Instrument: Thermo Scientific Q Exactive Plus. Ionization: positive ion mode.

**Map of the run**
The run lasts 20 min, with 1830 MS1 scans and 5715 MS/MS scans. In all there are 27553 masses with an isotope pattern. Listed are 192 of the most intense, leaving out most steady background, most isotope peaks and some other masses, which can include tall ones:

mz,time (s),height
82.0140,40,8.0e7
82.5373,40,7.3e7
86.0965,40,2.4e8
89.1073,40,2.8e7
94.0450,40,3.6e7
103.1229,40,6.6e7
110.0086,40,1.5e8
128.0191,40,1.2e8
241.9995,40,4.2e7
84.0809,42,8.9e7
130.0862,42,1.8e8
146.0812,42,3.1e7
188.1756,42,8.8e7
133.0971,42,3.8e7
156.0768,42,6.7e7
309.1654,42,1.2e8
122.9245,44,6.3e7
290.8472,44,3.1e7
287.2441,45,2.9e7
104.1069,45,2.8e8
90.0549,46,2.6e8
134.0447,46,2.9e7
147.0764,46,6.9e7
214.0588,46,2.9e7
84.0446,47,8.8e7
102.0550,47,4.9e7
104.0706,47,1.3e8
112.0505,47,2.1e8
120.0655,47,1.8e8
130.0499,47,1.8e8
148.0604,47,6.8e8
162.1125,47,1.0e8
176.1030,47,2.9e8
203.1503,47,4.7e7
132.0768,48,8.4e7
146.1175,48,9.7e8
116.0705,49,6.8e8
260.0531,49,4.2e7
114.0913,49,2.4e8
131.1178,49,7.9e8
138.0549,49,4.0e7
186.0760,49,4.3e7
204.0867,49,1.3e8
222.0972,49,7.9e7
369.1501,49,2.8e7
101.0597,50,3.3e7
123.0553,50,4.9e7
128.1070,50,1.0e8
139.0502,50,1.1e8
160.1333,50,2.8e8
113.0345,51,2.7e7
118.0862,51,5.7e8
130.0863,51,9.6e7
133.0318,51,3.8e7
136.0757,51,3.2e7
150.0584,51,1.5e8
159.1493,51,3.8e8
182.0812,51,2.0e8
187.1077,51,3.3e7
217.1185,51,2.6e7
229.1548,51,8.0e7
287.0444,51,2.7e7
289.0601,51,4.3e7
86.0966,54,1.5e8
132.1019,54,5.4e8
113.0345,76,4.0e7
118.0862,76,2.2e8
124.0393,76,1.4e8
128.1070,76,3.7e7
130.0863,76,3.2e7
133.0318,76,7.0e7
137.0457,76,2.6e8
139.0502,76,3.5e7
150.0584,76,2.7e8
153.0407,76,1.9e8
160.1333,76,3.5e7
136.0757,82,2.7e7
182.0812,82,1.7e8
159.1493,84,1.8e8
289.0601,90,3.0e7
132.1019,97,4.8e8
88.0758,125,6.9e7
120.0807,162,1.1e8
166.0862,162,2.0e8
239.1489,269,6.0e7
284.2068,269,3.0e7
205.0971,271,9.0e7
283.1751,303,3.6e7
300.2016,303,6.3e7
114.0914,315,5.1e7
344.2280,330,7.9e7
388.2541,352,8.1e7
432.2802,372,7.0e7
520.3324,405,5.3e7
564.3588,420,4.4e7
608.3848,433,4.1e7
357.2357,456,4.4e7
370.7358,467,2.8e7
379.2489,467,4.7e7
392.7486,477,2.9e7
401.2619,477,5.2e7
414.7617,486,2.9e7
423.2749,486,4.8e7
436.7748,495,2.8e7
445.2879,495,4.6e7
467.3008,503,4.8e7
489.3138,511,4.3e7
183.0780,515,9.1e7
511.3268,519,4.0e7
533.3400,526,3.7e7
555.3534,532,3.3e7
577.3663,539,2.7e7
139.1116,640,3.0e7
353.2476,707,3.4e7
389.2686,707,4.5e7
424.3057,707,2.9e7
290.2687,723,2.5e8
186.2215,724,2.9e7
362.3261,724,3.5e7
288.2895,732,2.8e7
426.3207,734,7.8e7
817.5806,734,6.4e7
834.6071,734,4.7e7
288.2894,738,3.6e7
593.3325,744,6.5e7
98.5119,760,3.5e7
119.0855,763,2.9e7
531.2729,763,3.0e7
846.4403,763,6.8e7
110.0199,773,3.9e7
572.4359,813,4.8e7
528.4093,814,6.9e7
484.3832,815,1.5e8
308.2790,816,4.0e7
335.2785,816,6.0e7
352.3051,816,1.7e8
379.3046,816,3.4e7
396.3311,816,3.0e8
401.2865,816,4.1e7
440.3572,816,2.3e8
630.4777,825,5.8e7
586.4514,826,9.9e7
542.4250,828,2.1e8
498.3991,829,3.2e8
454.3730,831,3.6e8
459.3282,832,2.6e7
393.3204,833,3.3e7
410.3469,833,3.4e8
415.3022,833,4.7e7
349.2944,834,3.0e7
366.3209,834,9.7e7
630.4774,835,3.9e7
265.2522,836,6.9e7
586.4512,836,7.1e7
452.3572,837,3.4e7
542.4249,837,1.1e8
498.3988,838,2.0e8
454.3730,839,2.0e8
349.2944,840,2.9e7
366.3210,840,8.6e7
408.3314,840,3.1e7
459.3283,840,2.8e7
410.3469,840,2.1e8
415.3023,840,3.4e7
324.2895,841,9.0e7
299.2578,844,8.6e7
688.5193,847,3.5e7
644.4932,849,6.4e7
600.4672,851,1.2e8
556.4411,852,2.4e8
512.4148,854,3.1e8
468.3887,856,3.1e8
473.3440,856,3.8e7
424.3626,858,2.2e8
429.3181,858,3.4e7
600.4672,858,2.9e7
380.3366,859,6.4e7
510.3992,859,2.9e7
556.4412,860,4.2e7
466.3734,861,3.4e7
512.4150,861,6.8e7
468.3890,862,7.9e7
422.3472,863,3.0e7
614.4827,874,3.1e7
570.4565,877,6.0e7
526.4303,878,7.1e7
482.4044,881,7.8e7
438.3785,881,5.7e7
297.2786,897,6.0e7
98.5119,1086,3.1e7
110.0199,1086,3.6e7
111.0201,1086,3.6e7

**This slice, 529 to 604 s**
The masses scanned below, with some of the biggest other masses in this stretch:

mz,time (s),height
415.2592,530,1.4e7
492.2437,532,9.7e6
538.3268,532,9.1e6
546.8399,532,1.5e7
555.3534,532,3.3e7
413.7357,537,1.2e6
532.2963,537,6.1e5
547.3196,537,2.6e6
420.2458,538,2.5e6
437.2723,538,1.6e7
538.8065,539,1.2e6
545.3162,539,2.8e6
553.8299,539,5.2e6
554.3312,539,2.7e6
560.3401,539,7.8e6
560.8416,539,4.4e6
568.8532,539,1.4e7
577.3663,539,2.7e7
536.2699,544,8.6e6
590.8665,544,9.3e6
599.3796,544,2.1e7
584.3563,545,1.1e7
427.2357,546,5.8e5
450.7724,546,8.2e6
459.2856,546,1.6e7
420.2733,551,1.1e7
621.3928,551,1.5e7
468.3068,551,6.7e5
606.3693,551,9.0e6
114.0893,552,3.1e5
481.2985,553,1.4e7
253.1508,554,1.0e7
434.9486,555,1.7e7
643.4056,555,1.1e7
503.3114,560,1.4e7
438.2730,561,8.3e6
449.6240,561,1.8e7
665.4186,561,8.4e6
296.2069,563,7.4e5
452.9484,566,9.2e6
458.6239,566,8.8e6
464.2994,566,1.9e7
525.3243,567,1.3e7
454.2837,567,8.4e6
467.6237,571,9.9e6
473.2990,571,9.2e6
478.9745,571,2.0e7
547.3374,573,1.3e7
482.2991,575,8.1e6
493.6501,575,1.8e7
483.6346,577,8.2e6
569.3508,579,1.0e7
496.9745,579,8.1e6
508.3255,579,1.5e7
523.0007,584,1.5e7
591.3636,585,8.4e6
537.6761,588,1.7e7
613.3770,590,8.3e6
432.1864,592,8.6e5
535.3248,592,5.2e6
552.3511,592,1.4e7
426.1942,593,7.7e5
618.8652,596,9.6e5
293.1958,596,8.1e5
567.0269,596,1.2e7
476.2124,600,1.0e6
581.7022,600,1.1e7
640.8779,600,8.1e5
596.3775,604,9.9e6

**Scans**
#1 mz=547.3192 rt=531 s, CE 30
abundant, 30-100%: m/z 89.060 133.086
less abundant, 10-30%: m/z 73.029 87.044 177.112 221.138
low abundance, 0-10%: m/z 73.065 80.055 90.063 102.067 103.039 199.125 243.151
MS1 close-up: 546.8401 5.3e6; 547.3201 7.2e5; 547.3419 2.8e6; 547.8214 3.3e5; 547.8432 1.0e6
Small ions: 103.039 C4H7O3+, 89.060 C4H9O2+, 87.044 C4H7O2+, 73.029 C3H5O2+. No formula scored well. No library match. The spectrum may be mixed.

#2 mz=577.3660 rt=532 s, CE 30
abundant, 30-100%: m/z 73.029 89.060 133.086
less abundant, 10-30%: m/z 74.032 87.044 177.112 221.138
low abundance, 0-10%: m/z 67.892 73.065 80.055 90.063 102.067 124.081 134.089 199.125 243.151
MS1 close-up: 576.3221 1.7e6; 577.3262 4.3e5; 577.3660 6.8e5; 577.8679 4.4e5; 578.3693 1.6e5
Small ions: 89.060 C4H9O2+, 87.044 C4H7O2+, 73.029 C3H5O2+. No formula scored well. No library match. The spectrum may be mixed.

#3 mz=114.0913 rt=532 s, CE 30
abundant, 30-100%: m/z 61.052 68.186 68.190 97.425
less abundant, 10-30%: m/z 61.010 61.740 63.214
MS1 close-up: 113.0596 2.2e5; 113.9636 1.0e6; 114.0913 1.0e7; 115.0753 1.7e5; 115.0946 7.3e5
Best ion formula, uncertain: C6H12NO+. A better scan would help confirm this. Some main peaks are unassigned, so the spectrum may be mixed.

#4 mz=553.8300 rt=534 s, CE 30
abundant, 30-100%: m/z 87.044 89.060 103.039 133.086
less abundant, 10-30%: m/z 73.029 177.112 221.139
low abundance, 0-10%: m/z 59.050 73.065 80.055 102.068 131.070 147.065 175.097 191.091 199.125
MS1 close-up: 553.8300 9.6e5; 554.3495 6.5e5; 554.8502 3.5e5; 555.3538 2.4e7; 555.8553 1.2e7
Reads as multiply charged ion. Another ion of the same compound would help confirm this.

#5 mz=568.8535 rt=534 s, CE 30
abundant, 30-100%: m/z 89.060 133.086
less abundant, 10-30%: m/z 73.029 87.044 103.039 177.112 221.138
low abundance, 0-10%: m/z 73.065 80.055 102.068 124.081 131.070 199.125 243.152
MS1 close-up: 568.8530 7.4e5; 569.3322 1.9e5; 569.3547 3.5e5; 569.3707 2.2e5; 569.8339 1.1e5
Reads as multiply charged ion. Another ion of the same compound would help confirm this. The spectrum may be mixed.

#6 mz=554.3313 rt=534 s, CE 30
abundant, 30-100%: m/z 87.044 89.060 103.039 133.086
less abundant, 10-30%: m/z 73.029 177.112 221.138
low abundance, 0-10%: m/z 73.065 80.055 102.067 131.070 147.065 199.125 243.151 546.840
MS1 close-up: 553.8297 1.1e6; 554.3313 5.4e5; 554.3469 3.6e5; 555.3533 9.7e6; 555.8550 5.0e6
Ranked ion formulas (unconfirmed): C29H48NO9+ 0.50. Assuming C29H48NO9+: assigned ions: 221.138 C10H21O5+, 177.112 C8H17O4+, 147.065 C6H11O4+, 131.070 C6H11O3+, 103.039 C4H7O3+, 89.060 C4H9O2+, 87.044 C4H7O2+, 73.065 C4H9O+, 73.029 C3H5O2+. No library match. The spectrum may be mixed.

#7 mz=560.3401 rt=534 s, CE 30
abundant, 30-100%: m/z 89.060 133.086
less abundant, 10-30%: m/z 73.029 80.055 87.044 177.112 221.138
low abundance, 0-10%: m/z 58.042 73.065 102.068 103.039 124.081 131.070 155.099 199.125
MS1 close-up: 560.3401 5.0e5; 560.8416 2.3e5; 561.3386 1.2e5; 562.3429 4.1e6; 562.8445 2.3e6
Reads as multiply charged ion. Another ion of the same compound would help confirm this.

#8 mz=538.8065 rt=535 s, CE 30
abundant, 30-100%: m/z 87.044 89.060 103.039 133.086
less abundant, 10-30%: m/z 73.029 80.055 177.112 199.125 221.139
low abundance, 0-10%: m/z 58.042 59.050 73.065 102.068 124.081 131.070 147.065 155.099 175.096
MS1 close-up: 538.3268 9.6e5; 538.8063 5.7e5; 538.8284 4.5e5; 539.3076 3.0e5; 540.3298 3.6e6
Small ions: 147.065 C6H11O4+, 131.070 C6H11O3+, 103.039 C4H7O3+, 89.060 C4H9O2+, 87.044 C4H7O2+, 73.029 C3H5O2+. No formula scored well. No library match. The spectrum may be mixed.

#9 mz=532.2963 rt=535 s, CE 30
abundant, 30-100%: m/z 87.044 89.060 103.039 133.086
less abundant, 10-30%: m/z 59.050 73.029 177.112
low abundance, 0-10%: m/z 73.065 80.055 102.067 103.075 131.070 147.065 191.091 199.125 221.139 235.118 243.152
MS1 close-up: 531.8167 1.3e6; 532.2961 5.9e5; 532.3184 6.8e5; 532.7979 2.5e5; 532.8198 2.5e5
C22H46NO13+; most likely C22H42O13 as [M+NH4]+. No structure assigned. Class: Carboxylic acids and derivatives.
Candidates for C22H42O13 [M+NH4]+, with the chance of each: COC(=O)CCOCCOCCOCCOCCOCCOCCOCCOCCOCC(=O)O (26%); O=CCOCCOCCOCCOCCOCCOCCOCCOCCOCCOCC(=O)O (14%); CC(=O)OCCOCCOCCOCCOCCOCCOCCOCCOCCOCC(=O)O (9%); not listed (51%)
Peak formulas, by exact mass: 235.118: C10H19O6+; 221.139: C10H21O5+; 191.091: C8H15O5+; 177.112: C8H17O4+; 147.065: C6H11O4+; 131.070: C6H11O3+; 103.075: C5H11O2+; 103.039: C4H7O3+; 89.060: C4H9O2+; 87.044: C4H7O2+; 73.065: C4H9O+; 73.029: C3H5O2+; 59.050: C3H7O+

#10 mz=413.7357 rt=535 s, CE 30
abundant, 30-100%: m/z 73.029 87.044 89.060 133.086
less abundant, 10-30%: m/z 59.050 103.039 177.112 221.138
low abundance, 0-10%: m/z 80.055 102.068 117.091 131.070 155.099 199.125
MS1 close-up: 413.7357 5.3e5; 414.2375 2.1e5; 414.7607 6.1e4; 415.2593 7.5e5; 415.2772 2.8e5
Small ions: 131.070 C6H11O3+, 103.039 C4H7O3+, 89.060 C4H9O2+, 87.044 C4H7O2+, 73.029 C3H5O2+, 59.050 C3H7O+. No formula scored well. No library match.

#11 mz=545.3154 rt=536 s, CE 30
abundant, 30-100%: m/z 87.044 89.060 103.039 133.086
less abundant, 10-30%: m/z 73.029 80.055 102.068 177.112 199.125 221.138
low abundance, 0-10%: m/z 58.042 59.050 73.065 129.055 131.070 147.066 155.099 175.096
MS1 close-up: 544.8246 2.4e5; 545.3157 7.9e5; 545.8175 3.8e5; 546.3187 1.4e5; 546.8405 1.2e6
Small ions: 131.070 C6H11O3+, 129.055 C6H9O3+, 103.039 C4H7O3+, 89.060 C4H9O2+, 87.044 C4H7O2+, 73.065 C4H9O+, 73.029 C3H5O2+, 59.050 C3H7O+. Ranked ion formulas (unconfirmed): C24H49O13+ 0.26. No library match.

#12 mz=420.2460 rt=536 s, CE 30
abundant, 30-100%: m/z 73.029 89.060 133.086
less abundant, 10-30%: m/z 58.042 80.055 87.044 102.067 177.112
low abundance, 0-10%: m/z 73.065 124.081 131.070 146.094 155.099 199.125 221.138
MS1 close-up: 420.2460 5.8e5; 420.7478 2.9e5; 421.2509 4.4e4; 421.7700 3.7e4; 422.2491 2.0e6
Small ions: 89.060 C4H9O2+, 87.044 C4H7O2+, 73.029 C3H5O2+. No formula scored well. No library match.

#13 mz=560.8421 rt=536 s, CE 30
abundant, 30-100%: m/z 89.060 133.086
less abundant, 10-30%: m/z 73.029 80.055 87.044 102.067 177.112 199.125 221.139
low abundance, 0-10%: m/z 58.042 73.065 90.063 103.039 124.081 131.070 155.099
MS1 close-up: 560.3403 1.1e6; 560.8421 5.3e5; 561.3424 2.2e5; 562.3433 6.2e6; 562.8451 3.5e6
Small ions: 103.039 C4H7O3+, 89.060 C4H9O2+, 87.044 C4H7O2+, 73.065 C4H9O+, 73.029 C3H5O2+. No formula scored well. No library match. The spectrum may be mixed.

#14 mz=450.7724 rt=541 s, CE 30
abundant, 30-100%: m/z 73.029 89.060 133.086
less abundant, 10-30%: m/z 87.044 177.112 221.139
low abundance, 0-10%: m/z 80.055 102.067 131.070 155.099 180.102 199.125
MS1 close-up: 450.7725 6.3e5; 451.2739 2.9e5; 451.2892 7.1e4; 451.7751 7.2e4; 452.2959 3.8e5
Reads as multiply charged ion. Another ion of the same compound would help confirm this.

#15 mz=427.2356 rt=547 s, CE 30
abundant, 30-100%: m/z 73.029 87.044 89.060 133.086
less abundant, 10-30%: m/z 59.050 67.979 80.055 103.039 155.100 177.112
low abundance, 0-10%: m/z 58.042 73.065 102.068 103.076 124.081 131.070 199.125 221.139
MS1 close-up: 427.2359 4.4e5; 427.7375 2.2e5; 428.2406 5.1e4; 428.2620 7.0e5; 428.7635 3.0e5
Small ions: 131.070 C6H11O3+, 103.076 C5H11O2+, 103.039 C4H7O3+, 89.060 C4H9O2+, 87.044 C4H7O2+, 73.065 C4H9O+, 73.029 C3H5O2+, 59.050 C3H7O+. No formula scored well. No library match.

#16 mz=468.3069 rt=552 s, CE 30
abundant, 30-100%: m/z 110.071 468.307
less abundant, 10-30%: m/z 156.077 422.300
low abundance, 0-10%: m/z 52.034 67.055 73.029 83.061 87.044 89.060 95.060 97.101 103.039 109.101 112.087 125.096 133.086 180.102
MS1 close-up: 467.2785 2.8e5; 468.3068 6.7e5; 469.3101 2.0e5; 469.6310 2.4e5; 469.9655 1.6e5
C24H42N3O6+; most likely C24H41N3O6 as [M+H]+. No structure assigned.
Peak formulas, by exact mass: 468.307: precursor; 422.300: C23H40N3O4+ (CH2O2 lost); 180.102: C10H14NO2+; 156.077: C6H10N3O2+; 125.096: C8H13O+; 112.087: C5H10N3+; 110.071: C5H8N3+; 109.101: C8H13+; 103.039: C4H7O3+; 97.101: C7H13+; 95.060: C5H7N2+; 87.044: C4H7O2+; 83.061: C4H7N2+; 73.029: C3H5O2+; 67.055: C5H7+

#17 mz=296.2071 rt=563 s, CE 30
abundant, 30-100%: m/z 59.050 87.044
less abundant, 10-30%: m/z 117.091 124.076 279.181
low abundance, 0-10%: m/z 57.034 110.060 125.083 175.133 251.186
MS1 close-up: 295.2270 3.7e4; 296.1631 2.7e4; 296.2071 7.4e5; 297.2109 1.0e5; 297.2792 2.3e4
C13H30NO6+; most likely C13H26O6 as [M+NH4]+. No structure assigned.
Candidates for C13H26O6 [M+NH4]+, with the chance of each: CC(O)COC(C)COC(C)COC(C)COC=O (in silico) (9%); O=COCCCOCCCOCCCOCCCO (in silico) (3%); CC(COC(C)COC(C)COC(C)CO)OC=O (in silico) (3%); not listed (85%)
Peak formulas, by exact mass: 279.181: C13H27O6+ (NH3 lost); 251.186: C12H27O5+ (CH3NO lost); 175.133: C9H19O3+; 117.091: C6H13O2+; 87.044: C4H7O2+; 59.050: C3H7O+; 57.034: C3H5O+

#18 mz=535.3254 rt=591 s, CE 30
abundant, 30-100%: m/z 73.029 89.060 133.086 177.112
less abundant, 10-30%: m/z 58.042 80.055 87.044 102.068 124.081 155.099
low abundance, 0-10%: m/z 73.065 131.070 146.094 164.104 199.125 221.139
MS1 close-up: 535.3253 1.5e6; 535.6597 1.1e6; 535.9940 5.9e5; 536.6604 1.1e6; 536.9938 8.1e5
Reads as multiply charged ion. Another ion of the same compound would help confirm this. The spectrum may be mixed.

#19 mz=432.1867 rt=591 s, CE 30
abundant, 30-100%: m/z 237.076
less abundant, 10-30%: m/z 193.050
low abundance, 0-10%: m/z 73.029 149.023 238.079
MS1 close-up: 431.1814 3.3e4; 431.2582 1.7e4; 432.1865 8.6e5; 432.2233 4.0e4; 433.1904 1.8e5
C19H30NO10+; most likely C19H26O10 as [M+NH4]+. No structure assigned. Class: Benzene and substituted derivatives.
Peak formulas, by exact mass: 237.076: C12H13O5+; 193.050: C10H9O4+; 149.023: C8H5O3+; 73.029: C3H5O2+

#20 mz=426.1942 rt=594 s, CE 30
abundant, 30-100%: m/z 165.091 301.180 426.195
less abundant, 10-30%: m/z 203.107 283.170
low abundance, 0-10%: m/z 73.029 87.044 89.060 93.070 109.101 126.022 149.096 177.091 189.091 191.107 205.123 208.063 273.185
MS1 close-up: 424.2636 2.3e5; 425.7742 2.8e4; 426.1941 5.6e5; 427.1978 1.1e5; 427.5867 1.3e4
The ion is C21H32NO6S+.
Peak formulas, by exact mass: 426.195: precursor; 301.180: C19H25O3+; 283.170: C19H23O2+; 273.185: C18H25O2+; 208.063: C7H14NO4S+; 205.123: C13H17O2+; 203.107: C13H15O2+; 191.107: C12H15O2+; 189.091: C12H13O2+; 177.091: C11H13O2+; 165.091: C10H13O2+; 149.096: C10H13O+; 126.022: C2H8NO3S+; 109.101: C8H13+; 93.070: C7H9+; 87.044: C4H7O2+; 73.029: C3H5O2+

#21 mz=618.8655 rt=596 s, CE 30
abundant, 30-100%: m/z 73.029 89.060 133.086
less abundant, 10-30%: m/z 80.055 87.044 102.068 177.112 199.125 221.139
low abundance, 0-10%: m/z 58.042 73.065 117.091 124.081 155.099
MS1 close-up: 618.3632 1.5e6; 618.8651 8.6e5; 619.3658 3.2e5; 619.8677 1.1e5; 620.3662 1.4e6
Small ions: 89.060 C4H9O2+, 87.044 C4H7O2+, 73.065 C4H9O+, 73.029 C3H5O2+. No formula scored well. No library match. The spectrum may be mixed.

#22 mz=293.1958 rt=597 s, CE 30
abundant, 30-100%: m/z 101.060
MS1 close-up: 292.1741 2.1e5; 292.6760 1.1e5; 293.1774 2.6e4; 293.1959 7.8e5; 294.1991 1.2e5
C14H29O6+; most likely C14H28O6 as [M+H]+. No structure assigned.
Peak formulas, by exact mass: 101.060: C5H9O2+

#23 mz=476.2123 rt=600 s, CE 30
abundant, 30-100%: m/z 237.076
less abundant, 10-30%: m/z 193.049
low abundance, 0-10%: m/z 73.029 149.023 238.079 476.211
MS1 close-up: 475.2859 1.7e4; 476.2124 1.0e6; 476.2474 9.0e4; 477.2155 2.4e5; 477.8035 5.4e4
C21H34NO11+; most likely C21H30O11 as [M+NH4]+. No structure assigned.
Peak formulas, by exact mass: 476.211: precursor; 237.076: C12H13O5+; 193.049: C10H9O4+; 149.023: C8H5O3+; 73.029: C3H5O2+

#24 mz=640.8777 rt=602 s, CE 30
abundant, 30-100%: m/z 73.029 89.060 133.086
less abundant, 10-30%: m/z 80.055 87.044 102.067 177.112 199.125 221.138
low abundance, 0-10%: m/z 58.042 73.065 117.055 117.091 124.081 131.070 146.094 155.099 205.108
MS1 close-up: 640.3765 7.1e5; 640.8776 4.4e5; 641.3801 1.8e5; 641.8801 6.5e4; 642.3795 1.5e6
Small ions: 131.070 C6H11O3+, 117.091 C6H13O2+, 89.060 C4H9O2+, 87.044 C4H7O2+, 73.065 C4H9O+, 73.029 C3H5O2+. No formula scored well. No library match. The spectrum may be mixed.

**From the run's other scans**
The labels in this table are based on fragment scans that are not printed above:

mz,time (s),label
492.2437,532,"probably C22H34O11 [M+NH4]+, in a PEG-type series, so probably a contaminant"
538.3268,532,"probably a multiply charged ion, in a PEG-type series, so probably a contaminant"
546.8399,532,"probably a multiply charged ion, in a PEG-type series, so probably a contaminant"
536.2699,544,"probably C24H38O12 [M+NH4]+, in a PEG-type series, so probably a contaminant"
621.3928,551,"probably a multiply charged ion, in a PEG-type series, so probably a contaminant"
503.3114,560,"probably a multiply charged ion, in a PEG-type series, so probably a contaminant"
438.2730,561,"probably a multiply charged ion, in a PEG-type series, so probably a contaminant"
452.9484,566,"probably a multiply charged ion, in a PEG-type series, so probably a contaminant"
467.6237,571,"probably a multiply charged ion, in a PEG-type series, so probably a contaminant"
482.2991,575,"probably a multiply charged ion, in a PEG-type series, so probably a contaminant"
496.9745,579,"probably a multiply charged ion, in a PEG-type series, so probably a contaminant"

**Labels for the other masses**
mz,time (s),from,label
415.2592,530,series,"probably a PEG-type polymer or detergent, one of a series with steps of C2H4O"
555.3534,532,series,"probably a PEG-type polymer or detergent, one of a series with steps of C2H4O"
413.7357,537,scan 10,unknown
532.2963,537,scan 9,probably C22H42O13 [M+NH4]+
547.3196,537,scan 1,unknown
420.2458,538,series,"probably a PEG-type polymer or detergent, one of a series with steps of C2H4O"
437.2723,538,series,"probably a PEG-type polymer or detergent, one of a series with steps of C2H4O"
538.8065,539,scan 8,unknown
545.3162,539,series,"probably a PEG-type polymer or detergent, one of a series with steps of C2H4O"
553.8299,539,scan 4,"probably a multiply charged ion, in a PEG-type series, so probably a contaminant"
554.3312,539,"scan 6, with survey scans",probably an isotope peak of 553.8299
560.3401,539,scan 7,"probably a multiply charged ion, in a PEG-type series, so probably a contaminant"
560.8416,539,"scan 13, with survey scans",probably an isotope peak of 560.3401
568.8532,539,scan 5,"probably a multiply charged ion, in a PEG-type series, so probably a contaminant"
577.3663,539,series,"probably a PEG-type polymer or detergent, one of a series with steps of C2H4O"
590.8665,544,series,"probably a PEG-type polymer or detergent, one of a series with steps of C2H4O"
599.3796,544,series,"probably a PEG-type polymer or detergent, one of a series with steps of C2H4O"
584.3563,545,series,"probably a PEG-type polymer or detergent, one of a series with steps of C2H4O"
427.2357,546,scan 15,unknown
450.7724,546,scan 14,"probably a multiply charged ion, in a PEG-type series, so probably a contaminant"
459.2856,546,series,"probably a PEG-type polymer or detergent, one of a series with steps of C2H4O"
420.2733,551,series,"probably a PEG-type polymer or detergent, one of a series with steps of C2H4O"
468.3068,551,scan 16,probably C24H41N3O6 [M+H]+
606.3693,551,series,"probably a PEG-type polymer or detergent, one of a series with steps of C2H4O"
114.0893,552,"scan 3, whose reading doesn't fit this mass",unknown
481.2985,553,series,"probably a PEG-type polymer or detergent, one of a series with steps of C2H4O"
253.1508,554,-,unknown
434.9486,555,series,"probably a PEG-type polymer or detergent, one of a series with steps of C2H4O"
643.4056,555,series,"probably a PEG-type polymer or detergent, one of a series with steps of C2H4O"
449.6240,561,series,"probably a PEG-type polymer or detergent, one of a series with steps of C2H4O"
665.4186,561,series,"probably a PEG-type polymer or detergent, one of a series with steps of C2H4O"
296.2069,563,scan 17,probably C13H26O6 [M+NH4]+
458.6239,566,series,"probably a PEG-type polymer or detergent, one of a series with steps of C2H4O"
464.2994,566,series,"probably a PEG-type polymer or detergent, one of a series with steps of C2H4O"
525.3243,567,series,"probably a PEG-type polymer or detergent, one of a series with steps of C2H4O"
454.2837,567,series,"probably a PEG-type polymer or detergent, one of a series with steps of C2H4O"
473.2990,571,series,"probably a PEG-type polymer or detergent, one of a series with steps of C2H4O"
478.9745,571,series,"probably a PEG-type polymer or detergent, one of a series with steps of C2H4O"
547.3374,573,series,"probably a PEG-type polymer or detergent, one of a series with steps of C2H4O"
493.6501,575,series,"probably a PEG-type polymer or detergent, one of a series with steps of C2H4O"
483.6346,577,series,"probably a PEG-type polymer or detergent, one of a series with steps of C2H4O"
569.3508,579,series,"probably a PEG-type polymer or detergent, one of a series with steps of C2H4O"
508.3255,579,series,"probably a PEG-type polymer or detergent, one of a series with steps of C2H4O"
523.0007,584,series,"probably a PEG-type polymer or detergent, one of a series with steps of C2H4O"
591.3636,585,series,"probably a PEG-type polymer or detergent, one of a series with steps of C2H4O"
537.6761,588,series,"probably a PEG-type polymer or detergent, one of a series with steps of C2H4O"
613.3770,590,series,"probably a PEG-type polymer or detergent, one of a series with steps of C2H4O"
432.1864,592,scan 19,probably C19H26O10 [M+NH4]+
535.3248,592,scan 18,"probably a multiply charged ion, in a PEG-type series, so probably a contaminant"
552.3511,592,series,"probably a PEG-type polymer or detergent, one of a series with steps of C2H4O"
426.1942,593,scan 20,C21H32NO6S+
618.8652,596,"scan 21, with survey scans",probably an isotope peak of 618.3633
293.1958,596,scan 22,probably C14H28O6 [M+H]+
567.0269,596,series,"probably a PEG-type polymer or detergent, one of a series with steps of C2H4O"
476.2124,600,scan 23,probably C21H30O11 [M+NH4]+
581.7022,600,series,"probably a PEG-type polymer or detergent, one of a series with steps of C2H4O"
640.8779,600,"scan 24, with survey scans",probably an isotope peak of 640.3763
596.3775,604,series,"probably a PEG-type polymer or detergent, one of a series with steps of C2H4O"